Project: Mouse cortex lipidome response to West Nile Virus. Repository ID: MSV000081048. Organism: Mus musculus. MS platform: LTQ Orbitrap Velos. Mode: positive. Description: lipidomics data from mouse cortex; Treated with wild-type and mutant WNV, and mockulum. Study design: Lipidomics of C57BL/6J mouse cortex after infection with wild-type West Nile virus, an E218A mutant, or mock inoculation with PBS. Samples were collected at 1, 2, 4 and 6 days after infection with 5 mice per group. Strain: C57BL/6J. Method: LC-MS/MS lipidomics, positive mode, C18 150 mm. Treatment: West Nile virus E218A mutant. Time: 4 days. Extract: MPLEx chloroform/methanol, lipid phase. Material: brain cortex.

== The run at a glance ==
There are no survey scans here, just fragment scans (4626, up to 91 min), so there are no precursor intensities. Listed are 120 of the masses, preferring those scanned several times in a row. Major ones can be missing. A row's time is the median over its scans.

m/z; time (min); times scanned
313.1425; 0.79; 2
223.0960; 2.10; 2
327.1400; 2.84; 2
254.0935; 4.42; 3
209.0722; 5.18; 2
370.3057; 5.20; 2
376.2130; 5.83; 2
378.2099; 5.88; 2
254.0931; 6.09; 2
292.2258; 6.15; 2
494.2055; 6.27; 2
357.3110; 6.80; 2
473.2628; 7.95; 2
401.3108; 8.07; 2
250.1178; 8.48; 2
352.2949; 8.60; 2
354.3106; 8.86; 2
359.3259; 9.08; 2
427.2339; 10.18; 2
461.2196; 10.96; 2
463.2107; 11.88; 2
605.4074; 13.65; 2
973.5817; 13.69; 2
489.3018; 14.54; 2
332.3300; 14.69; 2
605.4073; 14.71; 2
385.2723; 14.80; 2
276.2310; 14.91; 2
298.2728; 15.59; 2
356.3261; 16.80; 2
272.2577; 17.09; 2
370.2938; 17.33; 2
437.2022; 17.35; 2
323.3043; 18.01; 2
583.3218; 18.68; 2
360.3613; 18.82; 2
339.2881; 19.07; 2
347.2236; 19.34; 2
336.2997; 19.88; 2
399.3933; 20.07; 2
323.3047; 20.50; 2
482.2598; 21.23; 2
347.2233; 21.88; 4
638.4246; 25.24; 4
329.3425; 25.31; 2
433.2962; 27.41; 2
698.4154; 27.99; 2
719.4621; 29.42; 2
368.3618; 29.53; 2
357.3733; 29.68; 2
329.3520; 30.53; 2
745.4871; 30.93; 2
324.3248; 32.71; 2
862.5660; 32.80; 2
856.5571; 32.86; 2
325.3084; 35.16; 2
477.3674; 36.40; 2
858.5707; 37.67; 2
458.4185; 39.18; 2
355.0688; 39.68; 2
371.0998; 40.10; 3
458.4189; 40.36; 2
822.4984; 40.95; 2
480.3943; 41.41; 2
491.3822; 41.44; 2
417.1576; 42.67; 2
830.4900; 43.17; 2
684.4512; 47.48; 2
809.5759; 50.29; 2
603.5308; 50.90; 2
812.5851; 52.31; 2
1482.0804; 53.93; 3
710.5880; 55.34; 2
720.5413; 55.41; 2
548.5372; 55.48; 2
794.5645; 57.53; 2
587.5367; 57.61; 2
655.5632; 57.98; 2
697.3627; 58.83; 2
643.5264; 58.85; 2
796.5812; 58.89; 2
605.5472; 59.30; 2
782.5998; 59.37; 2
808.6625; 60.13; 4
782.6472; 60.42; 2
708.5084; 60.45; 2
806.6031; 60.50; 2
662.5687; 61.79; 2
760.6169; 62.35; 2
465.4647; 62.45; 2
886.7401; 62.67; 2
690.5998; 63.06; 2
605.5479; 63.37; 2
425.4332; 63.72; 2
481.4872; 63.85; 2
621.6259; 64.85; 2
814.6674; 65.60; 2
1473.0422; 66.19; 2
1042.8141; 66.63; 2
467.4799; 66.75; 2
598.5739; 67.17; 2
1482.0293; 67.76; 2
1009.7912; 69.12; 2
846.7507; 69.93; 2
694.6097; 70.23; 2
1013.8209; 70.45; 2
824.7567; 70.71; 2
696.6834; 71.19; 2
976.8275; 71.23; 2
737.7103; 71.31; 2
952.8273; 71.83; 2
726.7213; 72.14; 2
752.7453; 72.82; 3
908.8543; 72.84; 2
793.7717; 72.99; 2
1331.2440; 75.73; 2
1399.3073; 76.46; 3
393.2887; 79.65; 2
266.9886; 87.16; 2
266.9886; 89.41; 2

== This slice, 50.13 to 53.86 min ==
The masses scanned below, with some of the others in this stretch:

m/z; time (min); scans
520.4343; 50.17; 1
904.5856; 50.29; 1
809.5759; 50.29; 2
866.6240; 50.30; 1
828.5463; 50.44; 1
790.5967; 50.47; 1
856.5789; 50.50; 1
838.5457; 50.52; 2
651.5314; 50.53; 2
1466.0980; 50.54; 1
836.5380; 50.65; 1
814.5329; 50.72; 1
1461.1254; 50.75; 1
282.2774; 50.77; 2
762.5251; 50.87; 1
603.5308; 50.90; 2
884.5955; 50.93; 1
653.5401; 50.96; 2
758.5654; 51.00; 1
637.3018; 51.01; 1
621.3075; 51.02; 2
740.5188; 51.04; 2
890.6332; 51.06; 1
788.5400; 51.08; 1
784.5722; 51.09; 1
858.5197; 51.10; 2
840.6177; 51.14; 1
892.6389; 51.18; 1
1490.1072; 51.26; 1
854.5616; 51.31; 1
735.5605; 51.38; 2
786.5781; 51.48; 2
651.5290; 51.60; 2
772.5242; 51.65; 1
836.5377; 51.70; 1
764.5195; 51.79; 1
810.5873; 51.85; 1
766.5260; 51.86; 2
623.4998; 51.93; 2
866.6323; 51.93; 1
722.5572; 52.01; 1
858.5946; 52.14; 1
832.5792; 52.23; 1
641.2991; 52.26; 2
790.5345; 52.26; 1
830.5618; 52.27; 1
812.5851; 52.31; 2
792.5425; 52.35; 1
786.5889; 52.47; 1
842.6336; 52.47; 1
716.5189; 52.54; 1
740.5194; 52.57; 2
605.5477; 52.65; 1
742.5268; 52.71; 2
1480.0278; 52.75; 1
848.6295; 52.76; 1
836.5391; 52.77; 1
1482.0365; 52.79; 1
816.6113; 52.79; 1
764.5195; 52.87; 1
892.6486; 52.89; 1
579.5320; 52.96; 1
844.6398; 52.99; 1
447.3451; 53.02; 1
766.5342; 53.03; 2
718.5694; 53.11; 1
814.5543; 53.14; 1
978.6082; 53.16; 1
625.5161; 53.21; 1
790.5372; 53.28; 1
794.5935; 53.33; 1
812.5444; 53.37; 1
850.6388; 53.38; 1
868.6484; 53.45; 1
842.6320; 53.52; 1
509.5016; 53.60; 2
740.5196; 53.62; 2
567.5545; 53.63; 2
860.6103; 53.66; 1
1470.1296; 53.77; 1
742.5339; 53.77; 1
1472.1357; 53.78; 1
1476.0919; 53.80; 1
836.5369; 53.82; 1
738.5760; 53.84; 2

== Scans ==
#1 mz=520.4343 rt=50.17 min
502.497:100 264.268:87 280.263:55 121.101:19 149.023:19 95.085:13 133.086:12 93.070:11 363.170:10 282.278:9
Low-mass fragments fit 133.086 C6H13O3+, 121.101 C9H13+, 95.085 C7H11+, 93.070 C7H9+.

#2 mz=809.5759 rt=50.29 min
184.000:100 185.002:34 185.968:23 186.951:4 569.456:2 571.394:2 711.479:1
Likely the lipid PE 40:6 (C45H78NO8P, [M+NH4]+). This scan alone may not settle the call.
Peak assignments:
184.000: C3H7NO6P+

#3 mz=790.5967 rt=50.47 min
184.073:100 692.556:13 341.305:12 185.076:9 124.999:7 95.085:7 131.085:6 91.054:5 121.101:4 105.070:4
Low-mass fragments fit 131.085 C10H11+, 95.085 C7H11+.

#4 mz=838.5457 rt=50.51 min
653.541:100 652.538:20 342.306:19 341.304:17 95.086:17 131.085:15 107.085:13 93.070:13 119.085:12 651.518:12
A weak lead: PS 40:6, C46H78NO10P, [M+H]+. What was isolated is the M+2 isotope of that ion.

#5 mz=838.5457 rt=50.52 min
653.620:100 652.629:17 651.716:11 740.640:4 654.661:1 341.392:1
Ion formula probably C46H79NO10P+. What was isolated is the M+2 isotope of that ion.

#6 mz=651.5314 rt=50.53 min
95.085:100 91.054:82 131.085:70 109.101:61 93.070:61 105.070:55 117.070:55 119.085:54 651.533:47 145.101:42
Ion C43H71O4+, likely [M+H-H2O]+ of C43H72O5; structure open. Class: Glycerolipids.
Peak assignments:
651.533: precursor
145.101: C11H13+
131.085: C10H11+
119.085: C9H11+
117.070: C9H9+
109.101: C8H13+
105.070: C8H9+
95.085: C7H11+
93.070: C7H9+
91.054: C7H7+

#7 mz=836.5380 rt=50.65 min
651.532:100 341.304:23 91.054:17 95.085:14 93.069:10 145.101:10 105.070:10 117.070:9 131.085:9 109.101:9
Level 3: PS 40:6 | C46H78NO10P | [M+H]+. Only the total of carbons and double bonds is known.
Peak assignments:
341.304: C21H41O3+
145.101: C11H13+
131.085: C10H11+
117.070: C9H9+
109.101: C8H13+
105.070: C8H9+
95.085: C7H11+
93.069: C7H9+
91.054: C7H7+

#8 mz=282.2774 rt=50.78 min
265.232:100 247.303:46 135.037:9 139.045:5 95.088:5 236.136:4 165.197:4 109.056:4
Composition C18H36NO+; not identified further. This scan alone may not settle the call. Much of the strong signal is not assigned to this ion.

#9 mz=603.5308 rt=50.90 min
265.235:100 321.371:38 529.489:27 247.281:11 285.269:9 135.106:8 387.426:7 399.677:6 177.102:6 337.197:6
Composition C39H71O4+; not identified further. This scan alone may not settle the call.

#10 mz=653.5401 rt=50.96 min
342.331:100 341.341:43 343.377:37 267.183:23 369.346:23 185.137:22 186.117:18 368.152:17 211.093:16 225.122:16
Ion formula probably C43H71O4+. What was isolated is the M+2 isotope of that ion.

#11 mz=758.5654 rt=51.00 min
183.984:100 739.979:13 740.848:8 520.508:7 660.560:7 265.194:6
Ion formula probably C42H81NO8P+. This scan alone may not settle the call. Much of the strong signal is not assigned to this ion.

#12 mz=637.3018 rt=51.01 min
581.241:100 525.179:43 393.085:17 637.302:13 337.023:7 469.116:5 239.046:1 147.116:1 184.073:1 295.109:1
Tentatively CC(C)(C)c1ccc(OP2(=O)OCC3(CO2)COP(=O)(Oc2ccc(C(C)(C)C)cc2C(C)(C)C)OC3)c(C(C)(C)C)c1 (C33H50O8P2, [M+H]+). This scan alone may not settle the call.
Peak assignments:
637.302: precursor
581.241: C29H43O8P2+
525.179: C25H35O8P2+
469.116: C21H27O8P2+
393.085: C15H23O8P2+
337.023: C11H15O8P2+
Possible structures for C33H50O8P2 [M+H]+ (probability):
CC(C)(C)c1ccc(OP2(=O)OCC3(CO2)COP(=O)(Oc2ccc(C(C)(C)C)cc2C(C)(C)C)OC3)c(C(C)(C)C)c1, p=0.59
other, p=0.41

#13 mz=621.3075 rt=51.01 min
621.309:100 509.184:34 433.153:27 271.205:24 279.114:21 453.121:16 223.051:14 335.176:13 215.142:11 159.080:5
Ion C33H51O7P2+, likely [M+H]+ of C33H50O7P2; structure open.
Peak assignments:
621.309: precursor
509.184: C25H35O7P2+
453.121: C21H27O7P2+
433.153: C19H31O7P2+
335.176: C19H28O3P+
279.114: C15H20O3P+
271.205: C19H27O+
223.051: C11H12O3P+
215.142: C15H19O+
159.080: C11H11O+

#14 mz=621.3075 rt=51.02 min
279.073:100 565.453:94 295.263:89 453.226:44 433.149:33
Composition C33H51O7P2+; not identified further. This scan alone may not settle the call.

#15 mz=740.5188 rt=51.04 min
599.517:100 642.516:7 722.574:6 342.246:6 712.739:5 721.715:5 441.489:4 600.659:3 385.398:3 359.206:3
Composition C41H75NO8P+; not identified further. Class: Glycerophospholipids. This scan alone may not settle the call.
Peak assignments:
599.517: C36H72O4P+

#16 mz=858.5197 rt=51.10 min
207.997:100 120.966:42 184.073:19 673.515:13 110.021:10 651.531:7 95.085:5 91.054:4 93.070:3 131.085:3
Ion C46H78NNaO10P+, likely [M+Na]+ of C46H78NO10P; structure open.
Peak assignments:
207.997: C3H8NNaO6P+
110.021: C3H5NNaO2+
95.085: C7H11+
91.054: C7H7+

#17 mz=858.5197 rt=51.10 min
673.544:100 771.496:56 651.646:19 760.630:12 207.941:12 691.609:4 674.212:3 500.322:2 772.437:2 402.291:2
Ion C46H78NNaO10P+, likely [M+Na]+ of C46H78NO10P; structure open. This scan alone may not settle the call.
Peak assignments:
771.496: C45H72O8P+

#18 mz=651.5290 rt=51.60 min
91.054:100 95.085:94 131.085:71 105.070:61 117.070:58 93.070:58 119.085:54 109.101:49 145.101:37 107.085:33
Ion C43H71O4+, likely [M+H-H2O]+ of C43H72O5; structure open.
Peak assignments:
145.101: C11H13+
131.085: C10H11+
119.085: C9H11+
117.070: C9H9+
109.101: C8H13+
107.085: C8H11+
105.070: C8H9+
95.085: C7H11+
93.070: C7H9+
91.054: C7H7+

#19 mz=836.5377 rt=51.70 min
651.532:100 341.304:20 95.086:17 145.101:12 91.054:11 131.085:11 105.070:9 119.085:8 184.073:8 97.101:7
[M+H]+ of PS 40:6, C46H78NO10P (rule-based lipid annotation). Only the total of carbons and double bonds is known.
Peak assignments:
341.304: C21H41O3+
145.101: C11H13+
131.085: C10H11+
119.085: C9H11+
105.070: C8H9+
97.101: C7H13+
95.086: C7H11+
91.054: C7H7+

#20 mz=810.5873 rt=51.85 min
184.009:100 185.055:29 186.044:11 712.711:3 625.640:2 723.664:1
Ion formula probably C46H83NO8P+. What was isolated is the M+2 isotope of that ion.

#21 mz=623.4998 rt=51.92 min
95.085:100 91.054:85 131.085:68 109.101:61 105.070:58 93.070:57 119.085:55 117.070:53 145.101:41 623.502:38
Ion C41H67O4+, likely [M+H-H2O]+ of C41H68O5; structure open.
Peak assignments:
623.502: precursor
145.101: C11H13+
131.085: C10H11+
119.085: C9H11+
117.070: C9H9+
109.101: C8H13+
105.070: C8H9+
95.085: C7H11+
93.070: C7H9+
91.054: C7H7+

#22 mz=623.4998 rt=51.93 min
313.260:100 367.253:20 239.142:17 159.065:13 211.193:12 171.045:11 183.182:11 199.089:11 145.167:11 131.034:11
Composition C41H67O4+; not identified further. This scan alone may not settle the call. Much of the strong signal is not assigned to this ion.

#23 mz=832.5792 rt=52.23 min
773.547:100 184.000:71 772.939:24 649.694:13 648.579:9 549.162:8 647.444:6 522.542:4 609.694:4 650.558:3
Ion formula probably C46H84NNaO8P+. This scan alone may not settle the call.
Peak assignments:
647.444: C38H64O6P+

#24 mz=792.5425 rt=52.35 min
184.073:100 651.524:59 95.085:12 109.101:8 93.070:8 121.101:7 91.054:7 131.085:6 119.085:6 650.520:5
Neutral losses: C2H8NO4P to 651.524. Low-mass fragments fit 131.085 C10H11+, 121.101 C9H13+, 119.085 C9H11+, 109.101 C8H13+, 95.085 C7H11+, 93.070 C7H9+, 91.054 C7H7+.

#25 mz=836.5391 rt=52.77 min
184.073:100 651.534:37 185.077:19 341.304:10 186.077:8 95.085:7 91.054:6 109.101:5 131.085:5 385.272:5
PS 40:6, C46H78NO10P, [M+H]+; phosphatidylserine by its class-specific fragments.
Peak assignments:
341.304: C21H41O3+
131.085: C10H11+
109.101: C8H13+
95.085: C7H11+
91.054: C7H7+

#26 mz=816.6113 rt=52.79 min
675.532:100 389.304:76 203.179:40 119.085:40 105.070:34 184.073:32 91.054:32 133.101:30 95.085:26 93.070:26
Low-mass fragments fit 133.101 C10H13+, 119.085 C9H11+, 105.070 C8H9+, 95.085 C7H11+, 93.070 C7H9+, 91.054 C7H7+.

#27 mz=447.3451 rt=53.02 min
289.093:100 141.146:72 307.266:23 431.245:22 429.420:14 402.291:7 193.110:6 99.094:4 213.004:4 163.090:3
Ion formula probably C28H47O4+. This scan alone may not settle the call. Much of the strong signal is not assigned to this ion.

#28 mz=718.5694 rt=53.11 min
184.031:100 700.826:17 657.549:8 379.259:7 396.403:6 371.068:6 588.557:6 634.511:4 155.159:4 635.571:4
A weak lead: PC O-32:1, C40H80NO7P, [M+H]+. This scan alone may not settle the call.
Peak assignments:
379.259: C19H40O5P+

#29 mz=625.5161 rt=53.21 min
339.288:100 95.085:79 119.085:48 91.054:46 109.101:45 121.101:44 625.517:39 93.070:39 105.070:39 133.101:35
Ion C41H69O4+, likely [M+H-H2O]+ of C41H70O5; structure open. Class: Glycerolipids.
Peak assignments:
625.517: precursor
339.288: C21H39O3+
133.101: C10H13+
121.101: C9H13+
119.085: C9H11+
109.101: C8H13+
105.070: C8H9+
95.085: C7H11+
93.070: C7H9+
91.054: C7H7+

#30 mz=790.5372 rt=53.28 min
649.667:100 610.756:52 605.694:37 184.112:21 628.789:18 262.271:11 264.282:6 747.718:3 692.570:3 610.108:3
Ion formula probably C45H77NO8P+. This scan alone may not settle the call. Much of the strong signal is not assigned to this ion.

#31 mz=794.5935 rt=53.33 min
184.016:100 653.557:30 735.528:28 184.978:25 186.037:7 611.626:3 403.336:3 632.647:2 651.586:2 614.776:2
A weak lead: PC 38:4, C46H84NO8P, [M+H-H2O]+. What was isolated is the M+2 isotope of that ion.

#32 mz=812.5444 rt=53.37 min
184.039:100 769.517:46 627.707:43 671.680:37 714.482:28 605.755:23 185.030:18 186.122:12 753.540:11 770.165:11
Ion formula probably C44H79NO10P+. This scan alone may not settle the call.

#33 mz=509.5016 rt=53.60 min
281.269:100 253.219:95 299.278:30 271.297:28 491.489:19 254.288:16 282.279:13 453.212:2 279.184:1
Composition C32H65N2O2+; not identified further. This scan alone may not settle the call. Much of the strong signal is not assigned to this ion.

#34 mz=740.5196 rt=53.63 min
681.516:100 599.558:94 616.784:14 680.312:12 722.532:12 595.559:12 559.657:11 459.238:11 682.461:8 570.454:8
Ion formula probably C41H75NO8P+. This scan alone may not settle the call.

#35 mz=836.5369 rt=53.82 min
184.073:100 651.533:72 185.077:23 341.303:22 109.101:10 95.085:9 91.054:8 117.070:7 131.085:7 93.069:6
Fragments are those of a phosphatidylserine. Mass fits PS 40:6, C46H78NO10P, as [M+H]+.
Peak assignments:
341.303: C21H41O3+
131.085: C10H11+
117.070: C9H9+
109.101: C8H13+
95.085: C7H11+
93.069: C7H9+
91.054: C7H7+

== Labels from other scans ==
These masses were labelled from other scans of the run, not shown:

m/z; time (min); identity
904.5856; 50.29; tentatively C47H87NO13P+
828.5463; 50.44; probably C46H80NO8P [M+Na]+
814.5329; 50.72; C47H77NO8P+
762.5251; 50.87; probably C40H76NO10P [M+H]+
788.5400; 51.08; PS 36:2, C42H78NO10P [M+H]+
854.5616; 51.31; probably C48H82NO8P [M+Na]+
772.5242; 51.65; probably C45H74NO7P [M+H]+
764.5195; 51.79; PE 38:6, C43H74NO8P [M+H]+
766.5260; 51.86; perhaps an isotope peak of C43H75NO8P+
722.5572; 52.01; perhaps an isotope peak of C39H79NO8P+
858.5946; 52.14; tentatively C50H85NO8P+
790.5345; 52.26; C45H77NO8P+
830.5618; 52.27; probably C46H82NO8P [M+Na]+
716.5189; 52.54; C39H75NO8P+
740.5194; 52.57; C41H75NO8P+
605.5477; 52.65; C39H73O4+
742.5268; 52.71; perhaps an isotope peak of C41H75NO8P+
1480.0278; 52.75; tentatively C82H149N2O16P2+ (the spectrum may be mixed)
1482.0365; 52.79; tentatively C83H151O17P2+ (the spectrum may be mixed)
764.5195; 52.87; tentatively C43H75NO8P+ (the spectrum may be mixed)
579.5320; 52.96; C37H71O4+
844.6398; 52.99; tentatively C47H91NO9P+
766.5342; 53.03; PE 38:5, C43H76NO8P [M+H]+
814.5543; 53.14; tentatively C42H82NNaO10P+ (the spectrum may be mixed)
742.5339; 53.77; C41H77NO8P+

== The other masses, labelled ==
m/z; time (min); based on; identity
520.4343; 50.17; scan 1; unlabelled
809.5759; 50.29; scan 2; likely PE 40:6, C45H78NO8P [M+NH4]+
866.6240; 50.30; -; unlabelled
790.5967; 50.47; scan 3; unlabelled
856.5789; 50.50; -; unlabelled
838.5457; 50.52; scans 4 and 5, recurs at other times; perhaps an isotope peak of C46H79NO10P+ (perhaps background, or a peak's tail)
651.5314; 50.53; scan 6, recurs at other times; probably C43H72O5 [M+H-H2O]+ (perhaps background, or a peak's tail)
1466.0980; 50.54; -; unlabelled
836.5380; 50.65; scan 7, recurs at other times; PS 40:6, C46H78NO10P [M+H]+ (perhaps background, or a peak's tail)
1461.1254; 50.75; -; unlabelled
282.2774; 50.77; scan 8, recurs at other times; probably C18H36NO+ (the spectrum may be mixed) (perhaps background, or a peak's tail)
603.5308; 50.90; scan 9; probably C39H71O4+
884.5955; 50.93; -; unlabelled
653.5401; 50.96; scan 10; perhaps an isotope peak of C43H71O4+
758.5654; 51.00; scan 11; tentatively C42H81NO8P+ (the spectrum may be mixed)
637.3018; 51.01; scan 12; tentatively CC(C)(C)c1ccc(OP2(=O)OCC3(CO2)COP(=O)(Oc2ccc(C(C)(C)C)cc2C(C)(C)C)OC3)c(C(C)(C)C)c1, C33H50O8P2 [M+H]+, usually a lab contaminant
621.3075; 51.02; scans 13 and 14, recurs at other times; probably C33H50O7P2 [M+H]+ (perhaps background, or a peak's tail)
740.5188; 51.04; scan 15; probably C41H75NO8P+
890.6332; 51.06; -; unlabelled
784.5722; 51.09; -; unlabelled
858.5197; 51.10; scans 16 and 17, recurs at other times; probably C46H78NO10P [M+Na]+ (perhaps background, or a peak's tail)
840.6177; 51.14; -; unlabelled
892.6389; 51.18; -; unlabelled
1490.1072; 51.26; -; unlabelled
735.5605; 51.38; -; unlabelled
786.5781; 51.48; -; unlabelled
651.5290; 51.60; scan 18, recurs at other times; probably C43H72O5 [M+H-H2O]+ (perhaps background, or a peak's tail)
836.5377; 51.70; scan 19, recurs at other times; PS 40:6, C46H78NO10P [M+H]+ (perhaps background, or a peak's tail)
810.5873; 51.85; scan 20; perhaps an isotope peak of C46H83NO8P+
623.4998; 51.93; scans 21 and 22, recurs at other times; probably C41H68O5 [M+H-H2O]+ (perhaps background, or a peak's tail)
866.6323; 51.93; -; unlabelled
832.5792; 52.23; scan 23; tentatively C46H84NNaO8P+
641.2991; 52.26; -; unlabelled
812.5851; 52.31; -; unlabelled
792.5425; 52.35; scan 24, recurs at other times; unlabelled (perhaps background, or a peak's tail)
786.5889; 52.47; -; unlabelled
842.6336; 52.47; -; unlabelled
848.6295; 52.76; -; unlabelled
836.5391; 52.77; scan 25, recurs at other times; PS 40:6, C46H78NO10P [M+H]+ (perhaps background, or a peak's tail)
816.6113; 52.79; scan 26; unlabelled
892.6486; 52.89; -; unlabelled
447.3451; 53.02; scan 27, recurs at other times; tentatively C28H47O4+ (the spectrum may be mixed) (perhaps background, or a peak's tail)
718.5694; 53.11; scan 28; tentatively PC O-32:1, C40H80NO7P [M+H]+
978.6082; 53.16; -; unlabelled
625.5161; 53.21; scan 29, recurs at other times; probably C41H70O5 [M+H-H2O]+ (perhaps background, or a peak's tail)
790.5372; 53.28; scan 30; tentatively C45H77NO8P+ (the spectrum may be mixed)
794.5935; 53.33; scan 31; perhaps an isotope peak of C46H83NO7P+
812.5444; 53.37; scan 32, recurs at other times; tentatively C44H79NO10P+ (perhaps background, or a peak's tail)
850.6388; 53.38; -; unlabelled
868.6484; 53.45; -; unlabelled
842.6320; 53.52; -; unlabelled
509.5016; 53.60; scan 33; probably C32H65N2O2+ (the spectrum may be mixed)
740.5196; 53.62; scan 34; tentatively C41H75NO8P+
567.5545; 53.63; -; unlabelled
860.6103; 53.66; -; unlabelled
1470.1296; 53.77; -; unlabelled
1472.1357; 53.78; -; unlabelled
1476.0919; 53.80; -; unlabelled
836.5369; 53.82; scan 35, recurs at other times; PS 40:6, C46H78NO10P [M+H]+ (perhaps background, or a peak's tail)
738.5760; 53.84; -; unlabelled